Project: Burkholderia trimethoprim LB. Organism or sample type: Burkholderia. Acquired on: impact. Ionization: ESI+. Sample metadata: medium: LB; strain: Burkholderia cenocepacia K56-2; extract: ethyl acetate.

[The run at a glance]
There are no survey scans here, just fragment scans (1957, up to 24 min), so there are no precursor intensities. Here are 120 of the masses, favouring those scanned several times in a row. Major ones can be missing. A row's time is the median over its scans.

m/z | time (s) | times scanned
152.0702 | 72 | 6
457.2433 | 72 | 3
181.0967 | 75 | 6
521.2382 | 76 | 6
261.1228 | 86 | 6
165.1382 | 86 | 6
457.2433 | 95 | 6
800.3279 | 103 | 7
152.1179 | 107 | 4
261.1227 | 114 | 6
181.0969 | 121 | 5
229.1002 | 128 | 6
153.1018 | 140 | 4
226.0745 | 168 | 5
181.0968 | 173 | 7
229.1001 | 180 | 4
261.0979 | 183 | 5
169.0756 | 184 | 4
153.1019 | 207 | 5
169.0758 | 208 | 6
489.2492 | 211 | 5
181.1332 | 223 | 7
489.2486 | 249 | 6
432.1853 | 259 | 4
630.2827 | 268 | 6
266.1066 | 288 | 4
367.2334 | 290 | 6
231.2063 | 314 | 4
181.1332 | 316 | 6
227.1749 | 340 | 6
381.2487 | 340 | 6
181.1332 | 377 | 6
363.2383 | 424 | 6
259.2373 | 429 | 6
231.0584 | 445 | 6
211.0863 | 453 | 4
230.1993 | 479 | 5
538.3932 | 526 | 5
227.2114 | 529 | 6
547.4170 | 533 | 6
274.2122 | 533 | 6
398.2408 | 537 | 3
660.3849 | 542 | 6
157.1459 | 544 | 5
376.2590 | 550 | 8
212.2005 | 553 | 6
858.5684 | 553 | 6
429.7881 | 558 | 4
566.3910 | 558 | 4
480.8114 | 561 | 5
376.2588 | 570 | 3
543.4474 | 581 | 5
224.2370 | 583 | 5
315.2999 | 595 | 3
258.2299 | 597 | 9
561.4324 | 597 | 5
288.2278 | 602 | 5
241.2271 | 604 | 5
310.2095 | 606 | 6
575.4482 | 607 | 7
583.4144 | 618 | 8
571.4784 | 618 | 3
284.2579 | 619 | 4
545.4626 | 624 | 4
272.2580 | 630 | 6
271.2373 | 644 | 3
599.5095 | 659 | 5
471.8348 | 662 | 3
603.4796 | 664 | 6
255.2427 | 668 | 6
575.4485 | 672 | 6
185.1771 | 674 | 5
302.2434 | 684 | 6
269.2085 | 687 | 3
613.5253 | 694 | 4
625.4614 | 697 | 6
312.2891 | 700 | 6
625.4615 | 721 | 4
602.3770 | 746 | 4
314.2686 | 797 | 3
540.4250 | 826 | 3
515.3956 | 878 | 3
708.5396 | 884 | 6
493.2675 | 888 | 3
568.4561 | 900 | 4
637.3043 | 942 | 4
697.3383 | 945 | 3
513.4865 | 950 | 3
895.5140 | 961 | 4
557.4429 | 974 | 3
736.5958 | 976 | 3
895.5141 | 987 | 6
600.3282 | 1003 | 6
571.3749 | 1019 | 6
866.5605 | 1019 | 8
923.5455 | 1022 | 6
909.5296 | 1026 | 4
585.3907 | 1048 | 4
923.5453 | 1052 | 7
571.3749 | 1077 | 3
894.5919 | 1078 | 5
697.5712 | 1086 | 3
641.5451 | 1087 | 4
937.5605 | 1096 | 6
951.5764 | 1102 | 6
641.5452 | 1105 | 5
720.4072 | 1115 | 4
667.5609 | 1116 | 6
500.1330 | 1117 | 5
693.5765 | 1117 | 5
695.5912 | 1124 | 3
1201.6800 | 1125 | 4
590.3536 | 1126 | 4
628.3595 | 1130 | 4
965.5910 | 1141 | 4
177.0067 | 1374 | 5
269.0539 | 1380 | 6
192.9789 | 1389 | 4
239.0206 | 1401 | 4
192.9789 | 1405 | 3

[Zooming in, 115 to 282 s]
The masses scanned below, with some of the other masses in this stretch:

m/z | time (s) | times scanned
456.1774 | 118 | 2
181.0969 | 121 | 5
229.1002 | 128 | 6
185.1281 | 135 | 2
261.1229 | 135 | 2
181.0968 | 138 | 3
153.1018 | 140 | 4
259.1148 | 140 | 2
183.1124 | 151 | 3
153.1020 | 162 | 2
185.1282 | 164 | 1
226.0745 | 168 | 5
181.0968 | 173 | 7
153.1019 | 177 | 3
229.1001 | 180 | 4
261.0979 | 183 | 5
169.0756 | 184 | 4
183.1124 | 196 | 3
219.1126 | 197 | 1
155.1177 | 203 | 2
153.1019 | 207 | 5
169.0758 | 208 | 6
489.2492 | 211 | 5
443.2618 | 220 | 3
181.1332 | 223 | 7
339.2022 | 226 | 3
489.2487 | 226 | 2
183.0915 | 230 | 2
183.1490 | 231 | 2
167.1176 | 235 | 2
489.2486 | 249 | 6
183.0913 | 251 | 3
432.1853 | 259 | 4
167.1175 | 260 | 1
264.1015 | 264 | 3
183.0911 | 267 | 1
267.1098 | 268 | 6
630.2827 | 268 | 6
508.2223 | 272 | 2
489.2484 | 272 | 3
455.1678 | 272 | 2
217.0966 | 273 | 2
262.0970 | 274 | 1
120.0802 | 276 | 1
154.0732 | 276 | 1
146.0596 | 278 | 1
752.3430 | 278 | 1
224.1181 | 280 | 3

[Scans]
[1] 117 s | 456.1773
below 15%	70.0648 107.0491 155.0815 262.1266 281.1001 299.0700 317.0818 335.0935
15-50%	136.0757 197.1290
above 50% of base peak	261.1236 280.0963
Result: By mass alone: 155.0815 C7H11N2O2+, 136.0757 C8H10NO+, 70.0648 C4H8N+. Possible markers: 136.0757 (tyrosine immonium). Formula: undetermined. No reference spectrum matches.

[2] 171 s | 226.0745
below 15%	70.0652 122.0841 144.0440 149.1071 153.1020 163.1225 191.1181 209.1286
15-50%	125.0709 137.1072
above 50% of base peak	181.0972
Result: By mass alone: 149.1071 C9H13N2+, 137.1072 C8H13N2+, 125.0709 C6H9N2O+, 70.0652 C4H8N+. Formula: undetermined. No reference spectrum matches.

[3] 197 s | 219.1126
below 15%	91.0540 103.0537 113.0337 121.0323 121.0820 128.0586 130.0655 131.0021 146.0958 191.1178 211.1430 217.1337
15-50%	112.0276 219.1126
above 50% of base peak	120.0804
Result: Likely formula C12H14N2O2 ([M+H]+, ion C12H15N2O2+). Likely class: Carboxylic acids and derivatives.
Peak assignments:
219.1126 precursor
191.1178 C11H15N2O+ (CO lost)
146.0958 C10H12N+ (C2H3NO2 lost)
130.0655 C9H8N+ (C3H7NO2 lost)
120.0804 C8H10N+ (C4H5NO2 lost)
112.0276 C4H4N2O2+•
103.0537 C8H7+ (C4H8N2O2 lost)
91.0540 C7H7+ (C5H8N2O2 lost)
Structure candidates for C12H14N2O2 [M+H]+, most likely first:
0.45 Cyclo(L-Phe-Ala), CC1NC(=O)C(Cc2ccccc2)NC1=O
0.55 other

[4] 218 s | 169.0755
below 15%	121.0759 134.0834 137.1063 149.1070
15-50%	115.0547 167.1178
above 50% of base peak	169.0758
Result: The ion is C11H9N2+.

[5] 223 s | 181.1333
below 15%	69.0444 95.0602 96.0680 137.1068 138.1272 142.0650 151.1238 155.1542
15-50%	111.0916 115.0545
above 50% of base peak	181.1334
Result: Likely formula C10H16N2O ([M+H]+, ion C10H17N2O+).
Peak assignments:
181.1334 precursor
151.1238 C9H15N2+ (CH2O lost)
138.1272 C9H16N+ (HNCO lost)
137.1068 C8H13N2+ (C2H4O lost)
111.0916 C6H11N2+ (C4H6O lost)
95.0602 C5H7N2+ (C5H10O lost)
69.0444 C3H5N2+ (C7H12O lost)
Structure candidates for C10H16N2O [M+H]+, most likely first:
0.12 2-(2-propan-2-ylimidazol-1-yl)cyclobutan-1-ol, CC(C)c1nccn1C1CCC1O
0.88 other

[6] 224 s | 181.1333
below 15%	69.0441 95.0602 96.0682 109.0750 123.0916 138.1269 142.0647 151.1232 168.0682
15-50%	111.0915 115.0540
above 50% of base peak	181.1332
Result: Likely formula C10H16N2O ([M+H]+, ion C10H17N2O+).
Peak assignments:
181.1332 precursor
151.1232 C9H15N2+ (CH2O lost)
138.1269 C9H16N+ (HNCO lost)
123.0916 C7H11N2+ (C3H6O lost)
111.0915 C6H11N2+ (C4H6O lost)
109.0750 C6H9N2+ (C4H8O lost)
95.0602 C5H7N2+ (C5H10O lost)
69.0441 C3H5N2+ (C7H12O lost)
Structure candidates for C10H16N2O [M+H]+, most likely first:
0.12 2-(2-propan-2-ylimidazol-1-yl)cyclobutan-1-ol, CC(C)c1nccn1C1CCC1O
0.88 other

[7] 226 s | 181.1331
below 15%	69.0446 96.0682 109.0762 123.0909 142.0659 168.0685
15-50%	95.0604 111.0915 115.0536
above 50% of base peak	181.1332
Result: Likely formula C10H16N2O ([M+H]+, ion C10H17N2O+).
Peak assignments:
181.1332 precursor
123.0909 C7H11N2+ (C3H6O lost)
111.0915 C6H11N2+ (C4H6O lost)
109.0762 C6H9N2+ (C4H8O lost)
95.0604 C5H7N2+ (C5H10O lost)
69.0446 C3H5N2+ (C7H12O lost)
Structure candidates for C10H16N2O [M+H]+, most likely first:
0.12 2-(2-propan-2-ylimidazol-1-yl)cyclobutan-1-ol, CC(C)c1nccn1C1CCC1O
0.88 other

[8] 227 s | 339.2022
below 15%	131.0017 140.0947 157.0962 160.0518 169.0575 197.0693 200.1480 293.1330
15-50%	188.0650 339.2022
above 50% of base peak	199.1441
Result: Tentative formulas, best first: C16H27N4O4+, score 0.10. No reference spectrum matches.

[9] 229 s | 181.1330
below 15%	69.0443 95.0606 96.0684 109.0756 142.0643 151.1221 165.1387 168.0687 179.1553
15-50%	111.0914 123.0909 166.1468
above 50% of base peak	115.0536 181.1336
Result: Likely formula C10H16N2O ([M+H]+, ion C10H17N2O+).
Peak assignments:
181.1336 precursor
151.1221 C9H15N2+ (CH2O lost)
123.0909 C7H11N2+ (C3H6O lost)
111.0914 C6H11N2+ (C4H6O lost)
109.0756 C6H9N2+ (C4H8O lost)
95.0606 C5H7N2+ (C5H10O lost)
69.0443 C3H5N2+ (C7H12O lost)
Structure candidates for C10H16N2O [M+H]+, most likely first:
0.12 2-(2-propan-2-ylimidazol-1-yl)cyclobutan-1-ol, CC(C)c1nccn1C1CCC1O
0.88 other

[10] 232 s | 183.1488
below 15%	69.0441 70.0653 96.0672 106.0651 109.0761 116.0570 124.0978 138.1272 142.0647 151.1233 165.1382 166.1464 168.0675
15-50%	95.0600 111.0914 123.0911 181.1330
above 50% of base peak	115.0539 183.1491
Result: Likely formula C10H18N2O ([M+H]+, ion C10H19N2O+).
Peak assignments:
183.1491 precursor
165.1382 C10H17N2+ (H2O lost)
151.1233 C9H15N2+ (CH4O lost)
138.1272 C9H16N+ (CH3NO lost)
123.0911 C7H11N2+ (C3H8O lost)
111.0914 C6H11N2+ (C4H8O lost)
109.0761 C6H9N2+ (C4H10O lost)
106.0651 C7H8N+
95.0600 C5H7N2+ (C5H12O lost)
70.0653 C4H8N+ (C6H11NO lost)
69.0441 C3H5N2+ (C7H14O lost)

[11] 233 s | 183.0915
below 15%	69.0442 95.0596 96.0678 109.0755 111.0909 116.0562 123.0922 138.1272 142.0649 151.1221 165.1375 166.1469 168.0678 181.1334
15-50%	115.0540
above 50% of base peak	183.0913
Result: [M+H]+ of C12H10N2, probably Harman, Cc1nccc2c1[nH]c1ccccc12. Likely class: Harmala alkaloids.
Peak assignments:
183.0913 precursor
168.0678 C11H8N2+•
142.0649 C10H8N+ (C2H3N lost)
115.0540 C9H7+ (C3H4N2 lost)
95.0596 C5H7N2+ (C7H4 lost)
69.0442 C3H5N2+ (C9H6 lost)
Structure candidates for C12H10N2 [M+H]+, most likely first:
0.84 Harman, Cc1nccc2c1[nH]c1ccccc12
0.16 other

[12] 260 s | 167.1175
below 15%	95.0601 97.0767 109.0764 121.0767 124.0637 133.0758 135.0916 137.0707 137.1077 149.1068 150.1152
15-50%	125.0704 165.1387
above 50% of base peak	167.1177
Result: [M+H]+ of C9H14N2O, probably 3-Isobutyl-2-methoxypyrazine, COc1nccnc1CC(C)C. Likely class: Diazines.
Peak assignments:
167.1177 precursor
150.1152 C9H14N2+•
149.1068 C9H13N2+ (H2O lost)
137.1077 C8H13N2+ (CH2O lost)
137.0707 C7H9N2O+ (C2H6 lost)
135.0916 C8H11N2+ (CH4O lost)
133.0758 C8H9N2+
125.0704 C6H9N2O+ (C3H6 lost)
124.0637 C6H8N2O+•
121.0767 C7H9N2+ (C2H6O lost)
109.0764 C6H9N2+ (C3H6O lost)
97.0767 C5H9N2+ (C4H6O lost)
95.0601 C5H7N2+ (C4H8O lost)
Structure candidates for C9H14N2O [M+H]+, most likely first:
0.76 3-Isobutyl-2-methoxypyrazine, COc1nccnc1CC(C)C
0.24 other

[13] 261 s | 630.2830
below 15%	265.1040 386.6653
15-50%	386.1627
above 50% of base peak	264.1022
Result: Tentative formulas, best first: C32H44N3O8S+, score 0.12. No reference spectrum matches.

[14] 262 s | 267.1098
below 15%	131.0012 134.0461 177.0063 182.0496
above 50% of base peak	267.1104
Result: Tentative composition C11H16N5OS+. The selected precursor is its M+1 isotope peak.

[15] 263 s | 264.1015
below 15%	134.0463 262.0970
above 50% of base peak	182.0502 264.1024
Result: Tentative composition C17H14NO2+. A better scan would help confirm this.

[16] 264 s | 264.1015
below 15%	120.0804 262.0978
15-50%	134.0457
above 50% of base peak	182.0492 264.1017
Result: Tentative composition C17H14NO2+. A better scan would help confirm this.

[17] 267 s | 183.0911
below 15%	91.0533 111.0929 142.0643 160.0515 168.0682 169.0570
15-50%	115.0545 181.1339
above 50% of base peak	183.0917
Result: [M+H]+ of C12H10N2, probably Harman, Cc1nccc2c1[nH]c1ccccc12. Likely class: Harmala alkaloids.
Peak assignments:
183.0917 precursor
168.0682 C11H8N2+•
142.0643 C10H8N+ (C2H3N lost)
115.0545 C9H7+ (C3H4N2 lost)
91.0533 C7H7+ (C5H4N2 lost)
Structure candidates for C12H10N2 [M+H]+, most likely first:
0.87 Harman, Cc1nccc2c1[nH]c1ccccc12
0.13 other

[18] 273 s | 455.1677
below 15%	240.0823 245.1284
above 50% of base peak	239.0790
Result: Tentative composition C24H24N4NaO4+.
Peak assignments:
245.1284 C14H17N2O2+
239.0790 C12H12N2NaO2+

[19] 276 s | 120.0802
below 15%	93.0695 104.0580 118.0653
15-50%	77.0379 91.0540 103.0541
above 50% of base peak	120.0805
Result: The ion is C8H10N+. Possibly formed in the source.
Peak assignments:
120.0805 precursor
103.0541 C8H7+ (NH3 lost)
93.0695 C7H9+ (HCN lost)
91.0540 C7H7+ (CH3N lost)
77.0379 C6H5+ (C2H5N lost)

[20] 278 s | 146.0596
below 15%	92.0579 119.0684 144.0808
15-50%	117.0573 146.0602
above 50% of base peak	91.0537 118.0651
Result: The ion is C9H8NO+.
Peak assignments:
146.0602 precursor
118.0651 C8H8N+ (CO lost)
117.0573 C8H7N+•
91.0537 C7H7+ (C2HNO lost)

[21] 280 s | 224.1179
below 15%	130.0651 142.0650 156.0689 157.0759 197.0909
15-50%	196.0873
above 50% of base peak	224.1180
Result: The ion is C14H14N3+.
Peak assignments:
224.1180 precursor
196.0873 C12H10N3+ (C2H4 lost)
157.0759 C10H9N2+ (C4H5N lost)
142.0650 C10H8N+ (C4H6N2 lost)
130.0651 C9H8N+ (C5H6N2 lost)

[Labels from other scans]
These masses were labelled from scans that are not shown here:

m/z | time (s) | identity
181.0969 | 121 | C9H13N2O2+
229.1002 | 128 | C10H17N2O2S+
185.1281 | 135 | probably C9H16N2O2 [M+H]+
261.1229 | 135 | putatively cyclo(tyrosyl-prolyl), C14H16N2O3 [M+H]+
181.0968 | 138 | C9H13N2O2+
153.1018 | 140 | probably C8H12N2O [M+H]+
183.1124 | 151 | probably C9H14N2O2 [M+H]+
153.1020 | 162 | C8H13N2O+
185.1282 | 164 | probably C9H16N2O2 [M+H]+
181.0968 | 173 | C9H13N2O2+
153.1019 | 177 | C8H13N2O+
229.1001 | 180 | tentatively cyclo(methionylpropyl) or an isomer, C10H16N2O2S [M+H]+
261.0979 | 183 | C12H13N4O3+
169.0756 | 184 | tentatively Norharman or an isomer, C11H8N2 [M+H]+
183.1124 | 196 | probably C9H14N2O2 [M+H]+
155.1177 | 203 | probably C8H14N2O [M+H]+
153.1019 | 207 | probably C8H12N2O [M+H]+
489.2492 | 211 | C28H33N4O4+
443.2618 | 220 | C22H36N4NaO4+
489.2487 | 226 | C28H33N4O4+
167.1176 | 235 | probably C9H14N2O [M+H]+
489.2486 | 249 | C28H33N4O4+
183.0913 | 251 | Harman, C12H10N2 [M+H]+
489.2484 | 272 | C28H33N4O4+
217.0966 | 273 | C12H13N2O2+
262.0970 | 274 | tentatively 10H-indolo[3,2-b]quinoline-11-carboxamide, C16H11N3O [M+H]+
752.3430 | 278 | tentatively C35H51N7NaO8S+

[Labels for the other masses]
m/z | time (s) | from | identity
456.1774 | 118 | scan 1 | unknown
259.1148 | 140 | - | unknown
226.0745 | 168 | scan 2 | unknown
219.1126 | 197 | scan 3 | probably C12H14N2O2 [M+H]+
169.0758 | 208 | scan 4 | probably C11H9N2+
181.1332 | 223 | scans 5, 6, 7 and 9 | probably C10H16N2O [M+H]+
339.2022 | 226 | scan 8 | unknown
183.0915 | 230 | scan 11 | likely Harman, C12H10N2 [M+H]+
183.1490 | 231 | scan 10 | probably C10H18N2O [M+H]+
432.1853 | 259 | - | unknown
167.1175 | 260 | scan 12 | likely 3-Isobutyl-2-methoxypyrazine, C9H14N2O [M+H]+
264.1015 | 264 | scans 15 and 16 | tentatively C17H14NO2+
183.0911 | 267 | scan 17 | likely Harman, C12H10N2 [M+H]+
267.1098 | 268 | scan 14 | perhaps an isotope peak of C11H16N5OS+
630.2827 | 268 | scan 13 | unknown
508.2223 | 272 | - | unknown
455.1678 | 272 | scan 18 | tentatively C24H24N4NaO4+
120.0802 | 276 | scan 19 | C8H10N+
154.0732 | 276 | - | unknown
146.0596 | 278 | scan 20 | C9H8NO+
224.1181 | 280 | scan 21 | C14H14N3+